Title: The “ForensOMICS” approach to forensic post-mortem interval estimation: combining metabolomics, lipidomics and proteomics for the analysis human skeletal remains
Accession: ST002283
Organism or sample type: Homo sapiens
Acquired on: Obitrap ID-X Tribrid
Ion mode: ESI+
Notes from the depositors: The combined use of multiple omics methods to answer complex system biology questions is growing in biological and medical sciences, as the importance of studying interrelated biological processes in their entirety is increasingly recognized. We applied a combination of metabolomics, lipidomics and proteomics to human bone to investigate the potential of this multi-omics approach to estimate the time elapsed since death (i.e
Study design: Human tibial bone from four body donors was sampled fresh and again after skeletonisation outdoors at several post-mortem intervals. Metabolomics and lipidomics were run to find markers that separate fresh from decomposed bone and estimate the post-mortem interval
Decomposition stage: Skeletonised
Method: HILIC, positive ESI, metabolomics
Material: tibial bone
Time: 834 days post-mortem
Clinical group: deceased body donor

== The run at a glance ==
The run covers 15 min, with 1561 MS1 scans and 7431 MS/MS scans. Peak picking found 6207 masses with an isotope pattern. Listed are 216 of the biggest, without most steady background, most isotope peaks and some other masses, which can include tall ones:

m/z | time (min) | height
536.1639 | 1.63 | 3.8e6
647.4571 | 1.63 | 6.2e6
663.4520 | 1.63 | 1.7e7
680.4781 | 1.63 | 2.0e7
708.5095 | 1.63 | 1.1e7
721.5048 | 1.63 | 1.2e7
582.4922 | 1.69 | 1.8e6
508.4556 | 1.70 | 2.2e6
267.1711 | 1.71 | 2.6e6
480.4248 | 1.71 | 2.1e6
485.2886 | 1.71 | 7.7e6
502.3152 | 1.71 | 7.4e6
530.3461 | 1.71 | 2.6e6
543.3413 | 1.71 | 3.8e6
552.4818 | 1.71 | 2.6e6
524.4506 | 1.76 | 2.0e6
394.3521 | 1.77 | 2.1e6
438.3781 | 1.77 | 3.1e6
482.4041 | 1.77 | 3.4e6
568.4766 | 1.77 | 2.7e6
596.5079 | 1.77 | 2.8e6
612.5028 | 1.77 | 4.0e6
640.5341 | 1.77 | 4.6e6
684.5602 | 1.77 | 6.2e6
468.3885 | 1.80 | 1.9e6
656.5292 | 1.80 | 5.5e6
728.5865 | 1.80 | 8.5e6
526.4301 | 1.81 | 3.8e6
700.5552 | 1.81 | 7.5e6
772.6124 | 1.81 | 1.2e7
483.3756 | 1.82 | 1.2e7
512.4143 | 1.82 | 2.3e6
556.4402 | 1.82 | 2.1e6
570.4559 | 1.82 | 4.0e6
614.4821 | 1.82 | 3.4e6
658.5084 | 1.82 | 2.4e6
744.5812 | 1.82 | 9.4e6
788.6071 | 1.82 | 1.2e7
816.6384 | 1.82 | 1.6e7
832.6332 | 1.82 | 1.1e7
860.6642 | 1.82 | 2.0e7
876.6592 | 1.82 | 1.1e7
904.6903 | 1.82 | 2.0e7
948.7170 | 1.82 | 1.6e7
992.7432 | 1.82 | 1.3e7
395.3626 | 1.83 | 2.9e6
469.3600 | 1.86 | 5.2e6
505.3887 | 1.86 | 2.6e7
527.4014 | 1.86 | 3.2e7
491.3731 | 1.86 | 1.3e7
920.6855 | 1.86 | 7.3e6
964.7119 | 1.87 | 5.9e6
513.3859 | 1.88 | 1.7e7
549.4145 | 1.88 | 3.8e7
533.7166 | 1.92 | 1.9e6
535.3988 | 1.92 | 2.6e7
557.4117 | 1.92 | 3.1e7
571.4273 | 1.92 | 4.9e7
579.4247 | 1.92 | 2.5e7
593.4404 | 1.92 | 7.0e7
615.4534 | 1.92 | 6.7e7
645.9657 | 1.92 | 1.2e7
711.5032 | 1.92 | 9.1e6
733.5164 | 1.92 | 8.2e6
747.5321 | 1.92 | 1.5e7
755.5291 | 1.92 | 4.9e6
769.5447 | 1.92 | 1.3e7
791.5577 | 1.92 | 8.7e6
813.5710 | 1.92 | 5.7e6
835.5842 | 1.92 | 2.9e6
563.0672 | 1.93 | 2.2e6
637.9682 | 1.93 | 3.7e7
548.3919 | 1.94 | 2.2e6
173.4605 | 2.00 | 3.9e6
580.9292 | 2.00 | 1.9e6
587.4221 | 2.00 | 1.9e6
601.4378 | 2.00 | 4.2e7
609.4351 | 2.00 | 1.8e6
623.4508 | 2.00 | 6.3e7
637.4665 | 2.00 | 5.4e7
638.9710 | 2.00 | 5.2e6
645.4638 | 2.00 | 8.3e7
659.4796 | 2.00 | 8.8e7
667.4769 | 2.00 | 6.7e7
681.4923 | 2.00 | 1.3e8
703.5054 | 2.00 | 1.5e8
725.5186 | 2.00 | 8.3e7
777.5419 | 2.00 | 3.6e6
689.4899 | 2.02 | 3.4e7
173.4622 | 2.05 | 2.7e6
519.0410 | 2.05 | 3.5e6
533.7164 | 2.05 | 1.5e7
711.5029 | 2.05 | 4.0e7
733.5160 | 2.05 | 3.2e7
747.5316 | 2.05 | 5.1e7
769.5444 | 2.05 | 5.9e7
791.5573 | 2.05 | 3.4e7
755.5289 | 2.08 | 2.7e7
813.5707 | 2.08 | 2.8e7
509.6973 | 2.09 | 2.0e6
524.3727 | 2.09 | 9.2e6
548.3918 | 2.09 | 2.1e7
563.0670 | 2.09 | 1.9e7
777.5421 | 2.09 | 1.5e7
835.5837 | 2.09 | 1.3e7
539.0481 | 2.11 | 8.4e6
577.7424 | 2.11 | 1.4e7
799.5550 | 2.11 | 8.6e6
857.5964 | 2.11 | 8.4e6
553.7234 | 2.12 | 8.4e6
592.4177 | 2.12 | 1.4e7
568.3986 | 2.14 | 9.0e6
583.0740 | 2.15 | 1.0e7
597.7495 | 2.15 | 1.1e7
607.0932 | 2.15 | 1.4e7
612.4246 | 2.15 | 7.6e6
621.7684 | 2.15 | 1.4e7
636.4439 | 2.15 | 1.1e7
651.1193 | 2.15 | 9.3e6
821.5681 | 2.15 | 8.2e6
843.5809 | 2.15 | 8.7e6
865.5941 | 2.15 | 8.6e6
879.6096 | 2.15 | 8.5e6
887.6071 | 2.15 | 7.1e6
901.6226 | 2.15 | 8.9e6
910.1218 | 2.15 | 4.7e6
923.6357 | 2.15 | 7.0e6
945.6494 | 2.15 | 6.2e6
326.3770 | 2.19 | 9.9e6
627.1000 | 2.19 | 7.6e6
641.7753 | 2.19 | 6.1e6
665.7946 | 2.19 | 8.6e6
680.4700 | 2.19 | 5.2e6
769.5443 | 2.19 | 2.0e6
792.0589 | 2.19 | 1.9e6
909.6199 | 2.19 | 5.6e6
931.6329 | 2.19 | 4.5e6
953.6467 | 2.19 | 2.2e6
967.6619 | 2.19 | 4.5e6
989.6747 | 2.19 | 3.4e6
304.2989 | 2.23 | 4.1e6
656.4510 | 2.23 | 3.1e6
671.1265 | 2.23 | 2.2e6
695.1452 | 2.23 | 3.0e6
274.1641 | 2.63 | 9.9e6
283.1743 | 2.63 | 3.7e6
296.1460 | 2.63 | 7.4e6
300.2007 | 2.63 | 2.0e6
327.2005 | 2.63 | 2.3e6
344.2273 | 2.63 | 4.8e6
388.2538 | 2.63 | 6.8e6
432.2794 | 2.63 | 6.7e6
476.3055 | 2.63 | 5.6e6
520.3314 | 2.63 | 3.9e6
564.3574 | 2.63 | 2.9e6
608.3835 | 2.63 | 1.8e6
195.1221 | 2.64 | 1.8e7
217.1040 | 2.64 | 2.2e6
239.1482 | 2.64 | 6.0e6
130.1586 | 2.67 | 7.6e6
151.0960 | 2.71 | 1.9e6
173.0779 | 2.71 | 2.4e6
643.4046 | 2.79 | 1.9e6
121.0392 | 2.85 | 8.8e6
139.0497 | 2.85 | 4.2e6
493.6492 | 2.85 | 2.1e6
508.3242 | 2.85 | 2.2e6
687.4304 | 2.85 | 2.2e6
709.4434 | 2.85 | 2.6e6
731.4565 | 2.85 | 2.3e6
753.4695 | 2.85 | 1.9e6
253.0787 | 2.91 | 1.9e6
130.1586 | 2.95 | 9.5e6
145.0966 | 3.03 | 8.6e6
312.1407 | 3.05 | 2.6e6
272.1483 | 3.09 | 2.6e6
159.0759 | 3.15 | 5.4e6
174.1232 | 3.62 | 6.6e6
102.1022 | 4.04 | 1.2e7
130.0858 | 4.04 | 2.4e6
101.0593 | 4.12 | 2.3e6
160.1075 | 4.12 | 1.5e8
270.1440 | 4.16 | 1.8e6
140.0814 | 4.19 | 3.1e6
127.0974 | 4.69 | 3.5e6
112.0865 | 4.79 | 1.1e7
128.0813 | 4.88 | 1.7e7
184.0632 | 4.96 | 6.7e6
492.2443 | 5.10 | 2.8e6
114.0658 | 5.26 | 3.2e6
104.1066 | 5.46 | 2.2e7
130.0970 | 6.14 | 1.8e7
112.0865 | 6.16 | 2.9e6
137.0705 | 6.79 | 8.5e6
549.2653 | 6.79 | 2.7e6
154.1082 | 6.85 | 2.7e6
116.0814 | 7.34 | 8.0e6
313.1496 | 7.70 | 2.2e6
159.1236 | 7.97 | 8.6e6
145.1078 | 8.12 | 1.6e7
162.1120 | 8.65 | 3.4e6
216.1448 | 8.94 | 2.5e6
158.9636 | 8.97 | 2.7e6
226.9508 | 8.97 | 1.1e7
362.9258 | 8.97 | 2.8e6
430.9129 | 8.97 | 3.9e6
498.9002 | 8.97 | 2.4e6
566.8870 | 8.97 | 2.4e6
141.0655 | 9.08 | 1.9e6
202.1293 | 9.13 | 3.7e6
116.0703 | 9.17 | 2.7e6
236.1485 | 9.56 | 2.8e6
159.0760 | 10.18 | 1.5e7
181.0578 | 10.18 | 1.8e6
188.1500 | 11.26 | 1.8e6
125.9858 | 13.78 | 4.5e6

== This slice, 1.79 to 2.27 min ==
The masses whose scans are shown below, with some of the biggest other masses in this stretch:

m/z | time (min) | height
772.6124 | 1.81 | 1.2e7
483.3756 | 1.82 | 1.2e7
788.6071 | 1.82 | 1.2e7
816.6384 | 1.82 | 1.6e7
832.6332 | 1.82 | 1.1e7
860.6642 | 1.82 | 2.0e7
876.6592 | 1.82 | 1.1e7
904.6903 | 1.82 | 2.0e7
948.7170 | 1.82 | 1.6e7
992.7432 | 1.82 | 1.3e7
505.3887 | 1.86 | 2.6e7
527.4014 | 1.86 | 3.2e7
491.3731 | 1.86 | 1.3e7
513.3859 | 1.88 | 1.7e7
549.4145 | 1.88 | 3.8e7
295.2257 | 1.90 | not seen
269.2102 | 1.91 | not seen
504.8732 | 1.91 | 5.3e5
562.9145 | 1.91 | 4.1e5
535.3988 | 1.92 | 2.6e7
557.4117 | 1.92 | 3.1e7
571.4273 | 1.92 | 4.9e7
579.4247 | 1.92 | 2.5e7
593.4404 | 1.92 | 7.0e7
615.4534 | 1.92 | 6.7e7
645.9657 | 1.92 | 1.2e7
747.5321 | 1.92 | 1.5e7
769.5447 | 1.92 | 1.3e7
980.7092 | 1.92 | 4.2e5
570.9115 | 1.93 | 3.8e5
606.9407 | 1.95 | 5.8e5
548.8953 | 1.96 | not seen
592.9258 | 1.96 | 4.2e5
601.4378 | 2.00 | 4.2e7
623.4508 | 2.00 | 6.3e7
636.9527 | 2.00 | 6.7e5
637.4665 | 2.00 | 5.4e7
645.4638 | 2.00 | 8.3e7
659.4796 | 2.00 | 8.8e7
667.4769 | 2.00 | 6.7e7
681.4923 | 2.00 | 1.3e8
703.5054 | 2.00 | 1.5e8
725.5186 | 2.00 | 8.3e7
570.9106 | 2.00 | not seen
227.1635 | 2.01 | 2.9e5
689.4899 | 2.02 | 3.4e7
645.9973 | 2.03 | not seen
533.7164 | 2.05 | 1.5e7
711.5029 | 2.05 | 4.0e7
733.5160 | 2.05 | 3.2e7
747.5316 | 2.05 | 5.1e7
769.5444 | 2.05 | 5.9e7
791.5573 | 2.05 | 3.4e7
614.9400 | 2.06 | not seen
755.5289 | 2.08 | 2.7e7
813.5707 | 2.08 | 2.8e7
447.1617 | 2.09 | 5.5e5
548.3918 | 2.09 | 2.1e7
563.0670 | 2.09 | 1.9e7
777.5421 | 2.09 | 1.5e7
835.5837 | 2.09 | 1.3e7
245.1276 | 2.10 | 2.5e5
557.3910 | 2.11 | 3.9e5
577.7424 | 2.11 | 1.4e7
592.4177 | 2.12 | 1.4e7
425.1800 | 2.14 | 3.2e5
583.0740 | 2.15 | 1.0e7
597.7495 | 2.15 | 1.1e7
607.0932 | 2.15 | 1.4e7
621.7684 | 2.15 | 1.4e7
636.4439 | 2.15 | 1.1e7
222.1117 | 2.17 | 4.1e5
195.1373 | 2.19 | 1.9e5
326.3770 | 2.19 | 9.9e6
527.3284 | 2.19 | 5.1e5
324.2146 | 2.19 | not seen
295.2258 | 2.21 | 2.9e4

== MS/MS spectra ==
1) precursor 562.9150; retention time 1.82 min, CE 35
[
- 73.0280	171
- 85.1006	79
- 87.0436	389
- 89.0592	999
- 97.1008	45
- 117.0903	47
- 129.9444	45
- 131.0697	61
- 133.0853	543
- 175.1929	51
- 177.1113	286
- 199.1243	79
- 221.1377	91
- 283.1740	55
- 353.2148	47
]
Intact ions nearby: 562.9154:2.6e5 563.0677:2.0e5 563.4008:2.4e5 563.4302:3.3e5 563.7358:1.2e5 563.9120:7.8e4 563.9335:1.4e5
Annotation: No confident match or formula. The spectrum may be mixed.

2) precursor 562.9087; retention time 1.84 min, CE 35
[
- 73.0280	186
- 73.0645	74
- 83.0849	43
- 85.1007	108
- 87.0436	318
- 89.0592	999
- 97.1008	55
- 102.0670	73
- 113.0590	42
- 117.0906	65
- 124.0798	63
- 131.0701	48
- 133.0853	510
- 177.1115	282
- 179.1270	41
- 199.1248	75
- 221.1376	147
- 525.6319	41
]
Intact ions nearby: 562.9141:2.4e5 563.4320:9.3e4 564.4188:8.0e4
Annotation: Unknown.

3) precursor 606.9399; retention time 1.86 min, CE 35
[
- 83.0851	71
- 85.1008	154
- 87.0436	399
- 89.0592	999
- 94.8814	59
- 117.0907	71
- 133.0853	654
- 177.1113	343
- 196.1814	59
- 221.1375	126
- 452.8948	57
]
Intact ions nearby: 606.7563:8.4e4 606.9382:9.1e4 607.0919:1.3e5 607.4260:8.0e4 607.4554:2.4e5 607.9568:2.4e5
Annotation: No confident match or formula. The spectrum may be mixed.

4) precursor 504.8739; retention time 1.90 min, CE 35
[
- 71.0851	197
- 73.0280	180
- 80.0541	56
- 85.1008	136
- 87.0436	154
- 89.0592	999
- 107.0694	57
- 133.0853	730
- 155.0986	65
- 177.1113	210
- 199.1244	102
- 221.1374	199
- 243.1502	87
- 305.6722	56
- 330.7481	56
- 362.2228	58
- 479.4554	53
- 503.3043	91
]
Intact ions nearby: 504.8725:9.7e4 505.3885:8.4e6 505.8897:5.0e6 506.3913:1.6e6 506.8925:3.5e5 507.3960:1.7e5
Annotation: Not annotated. The spectrum may be mixed.

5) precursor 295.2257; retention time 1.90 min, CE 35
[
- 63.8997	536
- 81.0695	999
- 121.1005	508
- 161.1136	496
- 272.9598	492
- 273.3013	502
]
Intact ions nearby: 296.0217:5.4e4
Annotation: Best ion formula, uncertain: C18H31O3+. Some main peaks are unassigned, so the spectrum may be mixed.

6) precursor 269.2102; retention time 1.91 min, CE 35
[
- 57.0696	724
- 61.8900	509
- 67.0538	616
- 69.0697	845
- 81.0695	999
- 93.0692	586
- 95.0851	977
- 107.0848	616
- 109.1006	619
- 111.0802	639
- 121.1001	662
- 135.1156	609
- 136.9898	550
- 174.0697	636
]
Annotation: Composition C16H29O3+; not identified further.
Chance of each structure for C16H28O3 [M+H]+:
32% oxacycloheptadecane-2,13-dione, O=C1CCCCCCCCCCC(=O)OCCCC1
6% oxacycloheptadecane-2,14-dione, O=C1CCCCCCCCCCCC(=O)OCCC1
5% oxacycloheptadecane-2,12-dione, O=C1CCCCCCCCCC(=O)OCCCCC1
57% not listed
Annotated peaks:
135.1156 C10H15+
121.1001 C9H13+
111.0802 C7H11O+
109.1006 C8H13+
107.0848 C8H11+
95.0851 C7H11+
93.0692 C7H9+
81.0695 C6H9+
69.0697 C5H9+
67.0538 C5H7+
57.0696 C4H9+

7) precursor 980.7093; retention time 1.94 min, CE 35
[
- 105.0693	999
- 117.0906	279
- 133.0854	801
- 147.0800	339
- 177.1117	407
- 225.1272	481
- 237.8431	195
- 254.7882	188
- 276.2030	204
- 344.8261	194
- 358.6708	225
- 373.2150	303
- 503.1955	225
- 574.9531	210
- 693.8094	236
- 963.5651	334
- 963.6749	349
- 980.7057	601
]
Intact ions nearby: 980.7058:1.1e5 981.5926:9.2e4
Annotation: No confident match or formula.

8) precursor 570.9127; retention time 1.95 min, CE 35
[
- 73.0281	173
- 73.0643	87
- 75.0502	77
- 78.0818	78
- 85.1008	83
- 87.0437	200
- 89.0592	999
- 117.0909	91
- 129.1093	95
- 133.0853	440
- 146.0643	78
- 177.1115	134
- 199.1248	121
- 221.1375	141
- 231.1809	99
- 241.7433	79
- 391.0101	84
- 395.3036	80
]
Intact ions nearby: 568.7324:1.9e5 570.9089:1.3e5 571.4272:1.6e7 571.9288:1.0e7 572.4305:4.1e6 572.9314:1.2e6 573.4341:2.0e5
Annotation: Unknown. The spectrum may be mixed.

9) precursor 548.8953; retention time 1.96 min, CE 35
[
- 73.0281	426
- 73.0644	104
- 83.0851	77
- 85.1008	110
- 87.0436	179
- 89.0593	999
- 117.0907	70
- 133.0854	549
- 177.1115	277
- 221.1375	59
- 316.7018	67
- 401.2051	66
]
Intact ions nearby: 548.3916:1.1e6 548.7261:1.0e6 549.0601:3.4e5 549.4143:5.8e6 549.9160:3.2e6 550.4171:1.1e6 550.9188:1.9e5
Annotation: No annotation.

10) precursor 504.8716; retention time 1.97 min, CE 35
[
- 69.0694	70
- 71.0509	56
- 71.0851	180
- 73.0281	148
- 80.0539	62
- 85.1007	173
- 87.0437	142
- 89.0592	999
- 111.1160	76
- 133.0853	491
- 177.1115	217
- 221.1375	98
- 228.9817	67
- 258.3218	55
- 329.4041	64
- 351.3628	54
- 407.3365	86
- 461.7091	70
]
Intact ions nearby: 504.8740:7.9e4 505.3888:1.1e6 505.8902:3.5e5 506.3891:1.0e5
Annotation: No confident match or formula. The spectrum may be mixed.

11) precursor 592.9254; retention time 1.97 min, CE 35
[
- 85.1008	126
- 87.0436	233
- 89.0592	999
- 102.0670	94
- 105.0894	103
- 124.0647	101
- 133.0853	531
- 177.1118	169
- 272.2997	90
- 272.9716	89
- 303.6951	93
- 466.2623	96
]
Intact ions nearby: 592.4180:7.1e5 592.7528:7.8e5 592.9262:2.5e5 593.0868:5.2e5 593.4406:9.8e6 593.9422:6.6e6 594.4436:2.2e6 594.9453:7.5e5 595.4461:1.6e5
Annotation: Not annotated. The spectrum may be mixed.

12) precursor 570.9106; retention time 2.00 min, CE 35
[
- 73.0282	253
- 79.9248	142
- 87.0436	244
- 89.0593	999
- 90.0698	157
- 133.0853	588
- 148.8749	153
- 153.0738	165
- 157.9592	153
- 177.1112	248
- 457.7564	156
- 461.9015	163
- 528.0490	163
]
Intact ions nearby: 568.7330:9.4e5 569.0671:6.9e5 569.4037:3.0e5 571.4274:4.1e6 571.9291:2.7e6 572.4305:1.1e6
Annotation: No confident match or formula.

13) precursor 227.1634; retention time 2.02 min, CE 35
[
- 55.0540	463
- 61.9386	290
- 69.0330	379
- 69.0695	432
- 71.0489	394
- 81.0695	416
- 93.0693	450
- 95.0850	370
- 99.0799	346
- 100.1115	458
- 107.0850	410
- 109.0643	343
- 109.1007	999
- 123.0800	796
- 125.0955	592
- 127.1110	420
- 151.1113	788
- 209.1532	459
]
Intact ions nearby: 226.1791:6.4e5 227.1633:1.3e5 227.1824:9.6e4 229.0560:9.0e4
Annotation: Ion C13H23O3+, likely [M+H]+ of C13H22O3; structure open.
Annotated peaks:
209.1532 C13H21O2+ loss of H2O
151.1113 C10H15O+ loss of C3H8O2
127.1110 C8H15O+
125.0955 C8H13O+
123.0800 C8H11O+
109.1007 C8H13+
109.0643 C7H9O+
107.0850 C8H11+
99.0799 C6H11O+
95.0850 C7H11+
93.0693 C7H9+
81.0695 C6H9+
71.0489 C4H7O+
69.0695 C5H9+
69.0330 C4H5O+
55.0540 C4H7+

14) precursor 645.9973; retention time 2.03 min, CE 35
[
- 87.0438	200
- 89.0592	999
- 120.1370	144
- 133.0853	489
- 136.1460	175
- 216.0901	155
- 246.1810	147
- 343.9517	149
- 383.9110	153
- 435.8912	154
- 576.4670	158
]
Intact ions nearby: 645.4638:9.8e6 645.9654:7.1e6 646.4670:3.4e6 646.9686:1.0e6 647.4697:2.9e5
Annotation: No confident match or formula.

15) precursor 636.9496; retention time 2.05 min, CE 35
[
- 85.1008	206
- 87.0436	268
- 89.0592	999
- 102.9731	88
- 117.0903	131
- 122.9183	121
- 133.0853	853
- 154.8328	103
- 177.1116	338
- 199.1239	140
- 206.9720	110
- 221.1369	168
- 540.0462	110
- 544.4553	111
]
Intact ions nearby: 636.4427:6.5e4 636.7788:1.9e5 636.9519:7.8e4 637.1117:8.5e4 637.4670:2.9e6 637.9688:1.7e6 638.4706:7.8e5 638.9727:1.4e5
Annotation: No confident match or formula. The spectrum may be mixed.

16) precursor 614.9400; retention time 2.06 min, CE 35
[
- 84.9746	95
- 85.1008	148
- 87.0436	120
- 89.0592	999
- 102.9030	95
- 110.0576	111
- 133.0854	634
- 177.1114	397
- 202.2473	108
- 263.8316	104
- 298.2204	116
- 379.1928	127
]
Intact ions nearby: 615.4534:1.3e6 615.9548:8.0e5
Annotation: Not annotated.

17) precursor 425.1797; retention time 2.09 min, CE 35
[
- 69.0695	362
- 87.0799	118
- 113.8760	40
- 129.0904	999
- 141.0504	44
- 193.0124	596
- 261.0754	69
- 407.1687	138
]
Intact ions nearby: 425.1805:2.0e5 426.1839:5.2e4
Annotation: Best ion formula, uncertain: C21H29O9+.
Annotated peaks:
407.1687 C21H27O8+ loss of H2O
261.0754 C14H13O5+
193.0124 C9H5O5+
129.0904 C7H13O2+
87.0799 C5H11O+
69.0695 C5H9+

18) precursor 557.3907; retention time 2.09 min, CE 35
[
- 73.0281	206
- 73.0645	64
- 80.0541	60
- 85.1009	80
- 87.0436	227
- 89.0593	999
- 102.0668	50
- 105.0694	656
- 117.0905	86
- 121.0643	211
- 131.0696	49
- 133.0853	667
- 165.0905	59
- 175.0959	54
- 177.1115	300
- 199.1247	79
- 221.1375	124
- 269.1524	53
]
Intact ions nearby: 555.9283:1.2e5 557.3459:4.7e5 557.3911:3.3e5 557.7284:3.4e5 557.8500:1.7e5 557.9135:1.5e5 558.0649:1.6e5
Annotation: Ranked ion formulas (unconfirmed): C28H53N4O7+, score 0.08. The spectrum may be mixed.

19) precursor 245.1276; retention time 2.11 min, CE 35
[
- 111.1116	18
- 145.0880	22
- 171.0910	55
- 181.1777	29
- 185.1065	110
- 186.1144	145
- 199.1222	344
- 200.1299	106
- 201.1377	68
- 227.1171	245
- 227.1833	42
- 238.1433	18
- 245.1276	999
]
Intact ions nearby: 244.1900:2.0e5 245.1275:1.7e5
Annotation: Ion C14H17N2O2+, likely [M+H]+ of C14H16N2O2; structure open.
Annotated peaks:
245.1276 precursor
227.1171 C14H15N2O+ loss of H2O
201.1377 C13H17N2+ loss of CO2
200.1299 C13H16N2+•
199.1222 C13H15N2+ loss of CH2O2
186.1144 C12H14N2+•
185.1065 C12H13N2+ loss of C2H4O2
171.0910 C11H11N2+ loss of C3H6O2

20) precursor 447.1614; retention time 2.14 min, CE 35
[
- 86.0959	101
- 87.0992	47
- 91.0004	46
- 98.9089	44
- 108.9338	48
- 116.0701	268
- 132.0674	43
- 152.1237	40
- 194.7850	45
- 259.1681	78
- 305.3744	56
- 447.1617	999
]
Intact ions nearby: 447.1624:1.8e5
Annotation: Unknown.

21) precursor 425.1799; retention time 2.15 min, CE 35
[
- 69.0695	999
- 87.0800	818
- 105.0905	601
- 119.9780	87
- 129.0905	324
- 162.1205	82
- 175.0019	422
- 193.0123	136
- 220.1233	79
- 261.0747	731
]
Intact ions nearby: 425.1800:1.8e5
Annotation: Best ion formula, uncertain: C21H29O9+. Another ion of the same compound would help confirm this.
Annotated peaks:
261.0747 C14H13O5+
193.0123 C9H5O5+
129.0905 C7H13O2+
105.0905 C5H13O2+
87.0800 C5H11O+
69.0695 C5H9+

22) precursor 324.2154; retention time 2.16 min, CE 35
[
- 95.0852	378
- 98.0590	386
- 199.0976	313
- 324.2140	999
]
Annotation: Composition C18H30NO4+; not identified further. A better scan would help confirm this.
Annotated peaks:
324.2140 precursor
98.0590 C5H8NO+
95.0852 C7H11+

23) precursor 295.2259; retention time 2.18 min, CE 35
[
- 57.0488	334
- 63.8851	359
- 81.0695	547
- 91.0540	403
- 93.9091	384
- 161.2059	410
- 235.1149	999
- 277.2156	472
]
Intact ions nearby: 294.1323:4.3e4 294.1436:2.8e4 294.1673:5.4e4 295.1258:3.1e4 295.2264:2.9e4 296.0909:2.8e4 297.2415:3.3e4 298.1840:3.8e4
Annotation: Best ion formula, uncertain: C18H31O3+. The spectrum may be mixed.

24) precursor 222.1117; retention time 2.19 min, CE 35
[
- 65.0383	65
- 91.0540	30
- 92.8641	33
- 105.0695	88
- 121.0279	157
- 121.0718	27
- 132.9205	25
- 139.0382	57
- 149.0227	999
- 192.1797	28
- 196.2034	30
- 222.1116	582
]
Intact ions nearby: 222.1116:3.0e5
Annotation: Composition C12H16NO3+; not identified further.
Annotated peaks:
222.1116 precursor
149.0227 C8H5O3+ loss of C4H11N
139.0382 C7H7O3+ loss of C5H9N
121.0279 C7H5O2+
105.0695 C8H9+
65.0383 C5H5+

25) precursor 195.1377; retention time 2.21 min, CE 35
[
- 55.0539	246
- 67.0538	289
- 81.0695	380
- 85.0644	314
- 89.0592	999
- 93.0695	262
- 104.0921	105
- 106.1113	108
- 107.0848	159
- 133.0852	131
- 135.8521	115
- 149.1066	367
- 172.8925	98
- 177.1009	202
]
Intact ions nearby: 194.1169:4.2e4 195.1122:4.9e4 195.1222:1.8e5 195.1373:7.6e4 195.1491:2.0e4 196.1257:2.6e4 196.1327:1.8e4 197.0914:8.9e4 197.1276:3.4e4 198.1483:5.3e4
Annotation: Ion C12H19O2+, likely [M+H]+ of C12H18O2; structure open. The spectrum may be mixed.
Annotated peaks:
107.0848 C8H11+ loss of C4H8O2
93.0695 C7H9+
85.0644 C5H9O+
81.0695 C6H9+
67.0538 C5H7+
55.0539 C4H7+

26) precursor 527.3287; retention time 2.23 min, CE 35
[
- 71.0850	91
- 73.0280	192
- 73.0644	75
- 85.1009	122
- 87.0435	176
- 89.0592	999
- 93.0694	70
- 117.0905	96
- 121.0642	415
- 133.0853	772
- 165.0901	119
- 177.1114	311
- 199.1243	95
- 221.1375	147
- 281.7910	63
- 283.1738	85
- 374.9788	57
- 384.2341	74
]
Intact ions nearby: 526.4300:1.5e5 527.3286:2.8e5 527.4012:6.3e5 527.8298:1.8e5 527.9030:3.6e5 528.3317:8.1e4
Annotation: Unassigned. The spectrum may be mixed.

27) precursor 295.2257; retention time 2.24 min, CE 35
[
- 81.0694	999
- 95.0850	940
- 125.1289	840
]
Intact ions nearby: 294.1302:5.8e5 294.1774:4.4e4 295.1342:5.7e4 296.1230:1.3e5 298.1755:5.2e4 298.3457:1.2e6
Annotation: Composition C18H31O3+; not identified further.
Annotated peaks:
95.0850 C7H11+
81.0694 C6H9+

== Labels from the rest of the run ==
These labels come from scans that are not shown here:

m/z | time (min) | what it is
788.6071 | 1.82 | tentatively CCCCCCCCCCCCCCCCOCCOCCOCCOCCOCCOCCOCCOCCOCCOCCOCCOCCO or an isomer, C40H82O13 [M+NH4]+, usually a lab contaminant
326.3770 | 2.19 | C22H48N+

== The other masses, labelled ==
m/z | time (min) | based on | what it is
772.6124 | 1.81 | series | probably an ethoxylated polymer, in a series 44.026 Da apart in neutral mass
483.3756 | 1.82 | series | probably an ethoxylated polymer, in a series 44.026 Da apart in neutral mass
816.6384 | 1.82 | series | probably an ethoxylated polymer, in a series 44.026 Da apart in neutral mass
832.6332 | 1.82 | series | probably an ethoxylated polymer, in a series 44.026 Da apart in neutral mass
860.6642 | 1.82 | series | probably an ethoxylated polymer, in a series 44.026 Da apart in neutral mass
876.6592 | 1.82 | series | probably an ethoxylated polymer, in a series 44.026 Da apart in neutral mass
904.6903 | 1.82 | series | probably an ethoxylated polymer, in a series 44.026 Da apart in neutral mass
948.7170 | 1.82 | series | probably an ethoxylated polymer, in a series 44.026 Da apart in neutral mass
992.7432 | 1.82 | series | probably an ethoxylated polymer, in a series 44.026 Da apart in neutral mass
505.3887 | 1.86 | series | probably an ethoxylated polymer, in a series 44.026 Da apart in neutral mass
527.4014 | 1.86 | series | probably an ethoxylated polymer, in a series 44.026 Da apart in neutral mass
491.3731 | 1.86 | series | probably an ethoxylated polymer, in a series 44.026 Da apart in neutral mass
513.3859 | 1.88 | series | probably an ethoxylated polymer, in a series 44.026 Da apart in neutral mass
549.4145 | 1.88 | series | probably an ethoxylated polymer, in a series 44.026 Da apart in neutral mass
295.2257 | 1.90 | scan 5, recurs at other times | tentatively C18H31O3+ (the spectrum may be mixed) (not in the survey scan, so doubtful) (perhaps background, or a peak's tail)
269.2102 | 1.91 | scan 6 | C16H29O3+ (not in the survey scan, so doubtful)
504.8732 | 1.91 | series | probably an ethoxylated polymer, in a series 44.026 Da apart in neutral mass
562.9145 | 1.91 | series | probably an ethoxylated polymer, in a series 44.026 Da apart in neutral mass
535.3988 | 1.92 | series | probably an ethoxylated polymer, in a series 44.026 Da apart in neutral mass
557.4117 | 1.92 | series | probably an ethoxylated polymer, in a series 44.026 Da apart in neutral mass
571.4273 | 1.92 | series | probably an ethoxylated polymer, in a series 44.026 Da apart in neutral mass
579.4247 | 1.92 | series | probably an ethoxylated polymer, in a series 44.026 Da apart in neutral mass
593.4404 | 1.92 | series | probably an ethoxylated polymer, in a series 44.026 Da apart in neutral mass
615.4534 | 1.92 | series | probably an ethoxylated polymer, in a series 44.026 Da apart in neutral mass
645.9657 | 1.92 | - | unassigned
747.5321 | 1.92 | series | probably an ethoxylated polymer, in a series 44.026 Da apart in neutral mass
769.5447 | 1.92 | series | probably an ethoxylated polymer, in a series 44.026 Da apart in neutral mass
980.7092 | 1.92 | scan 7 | unassigned
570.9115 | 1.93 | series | probably an ethoxylated polymer, in a series 44.026 Da apart in neutral mass
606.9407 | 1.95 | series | probably an ethoxylated polymer, in a series 44.026 Da apart in neutral mass
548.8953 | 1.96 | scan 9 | unassigned
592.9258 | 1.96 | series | probably an ethoxylated polymer, in a series 44.026 Da apart in neutral mass
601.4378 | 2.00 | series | probably an ethoxylated polymer, in a series 44.026 Da apart in neutral mass
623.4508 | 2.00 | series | probably an ethoxylated polymer, in a series 44.026 Da apart in neutral mass
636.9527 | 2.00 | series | probably an ethoxylated polymer, in a series 44.026 Da apart in neutral mass
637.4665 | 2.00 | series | probably an ethoxylated polymer, in a series 44.026 Da apart in neutral mass
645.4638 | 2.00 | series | probably an ethoxylated polymer, in a series 44.026 Da apart in neutral mass
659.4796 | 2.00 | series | probably an ethoxylated polymer, in a series 44.026 Da apart in neutral mass
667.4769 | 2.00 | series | probably an ethoxylated polymer, in a series 44.026 Da apart in neutral mass
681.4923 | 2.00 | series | probably an ethoxylated polymer, in a series 44.026 Da apart in neutral mass
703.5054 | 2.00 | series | probably an ethoxylated polymer, in a series 44.026 Da apart in neutral mass
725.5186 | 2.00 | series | probably an ethoxylated polymer, in a series 44.026 Da apart in neutral mass
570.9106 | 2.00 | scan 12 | unassigned
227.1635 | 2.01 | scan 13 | probably C13H22O3 [M+H]+
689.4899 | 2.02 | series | probably an ethoxylated polymer, in a series 44.026 Da apart in neutral mass
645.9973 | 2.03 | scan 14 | unassigned
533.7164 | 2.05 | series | probably an ethoxylated polymer, in a series 44.026 Da apart in neutral mass
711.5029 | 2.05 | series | probably an ethoxylated polymer, in a series 44.026 Da apart in neutral mass
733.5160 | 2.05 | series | probably an ethoxylated polymer, in a series 44.026 Da apart in neutral mass
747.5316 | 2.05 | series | probably an ethoxylated polymer, in a series 44.026 Da apart in neutral mass
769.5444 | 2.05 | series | probably an ethoxylated polymer, in a series 44.026 Da apart in neutral mass
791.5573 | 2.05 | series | probably an ethoxylated polymer, in a series 44.026 Da apart in neutral mass
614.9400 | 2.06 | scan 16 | unassigned
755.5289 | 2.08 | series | probably an ethoxylated polymer, in a series 44.026 Da apart in neutral mass
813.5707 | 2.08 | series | probably an ethoxylated polymer, in a series 44.026 Da apart in neutral mass
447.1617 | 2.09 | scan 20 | unassigned
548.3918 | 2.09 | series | probably an ethoxylated polymer, in a series 44.026 Da apart in neutral mass
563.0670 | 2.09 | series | probably an ethoxylated polymer, in a series 44.026 Da apart in neutral mass
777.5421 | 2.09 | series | probably an ethoxylated polymer, in a series 44.026 Da apart in neutral mass
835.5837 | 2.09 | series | probably an ethoxylated polymer, in a series 44.026 Da apart in neutral mass
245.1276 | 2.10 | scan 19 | probably C14H16N2O2 [M+H]+
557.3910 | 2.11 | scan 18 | unassigned
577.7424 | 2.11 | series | probably an ethoxylated polymer, in a series 44.026 Da apart in neutral mass
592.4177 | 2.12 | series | probably an ethoxylated polymer, in a series 44.026 Da apart in neutral mass
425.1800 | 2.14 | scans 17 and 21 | tentatively C21H29O9+
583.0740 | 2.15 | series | probably an ethoxylated polymer, in a series 44.026 Da apart in neutral mass
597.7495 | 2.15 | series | probably an ethoxylated polymer, in a series 44.026 Da apart in neutral mass
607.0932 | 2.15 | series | probably an ethoxylated polymer, in a series 44.026 Da apart in neutral mass
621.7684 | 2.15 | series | probably an ethoxylated polymer, in a series 44.026 Da apart in neutral mass
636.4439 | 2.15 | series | probably an ethoxylated polymer, in a series 44.026 Da apart in neutral mass
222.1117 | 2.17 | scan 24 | C12H16NO3+
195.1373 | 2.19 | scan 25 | probably C12H18O2 [M+H]+ (the spectrum may be mixed)
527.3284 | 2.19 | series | probably an ethoxylated polymer, in a series 44.026 Da apart in neutral mass
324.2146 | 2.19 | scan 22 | probably C18H30NO4+ (not in the survey scan, so doubtful)
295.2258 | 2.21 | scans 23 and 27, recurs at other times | tentatively C18H31O3+ (the spectrum may be mixed) (perhaps background, or a peak's tail)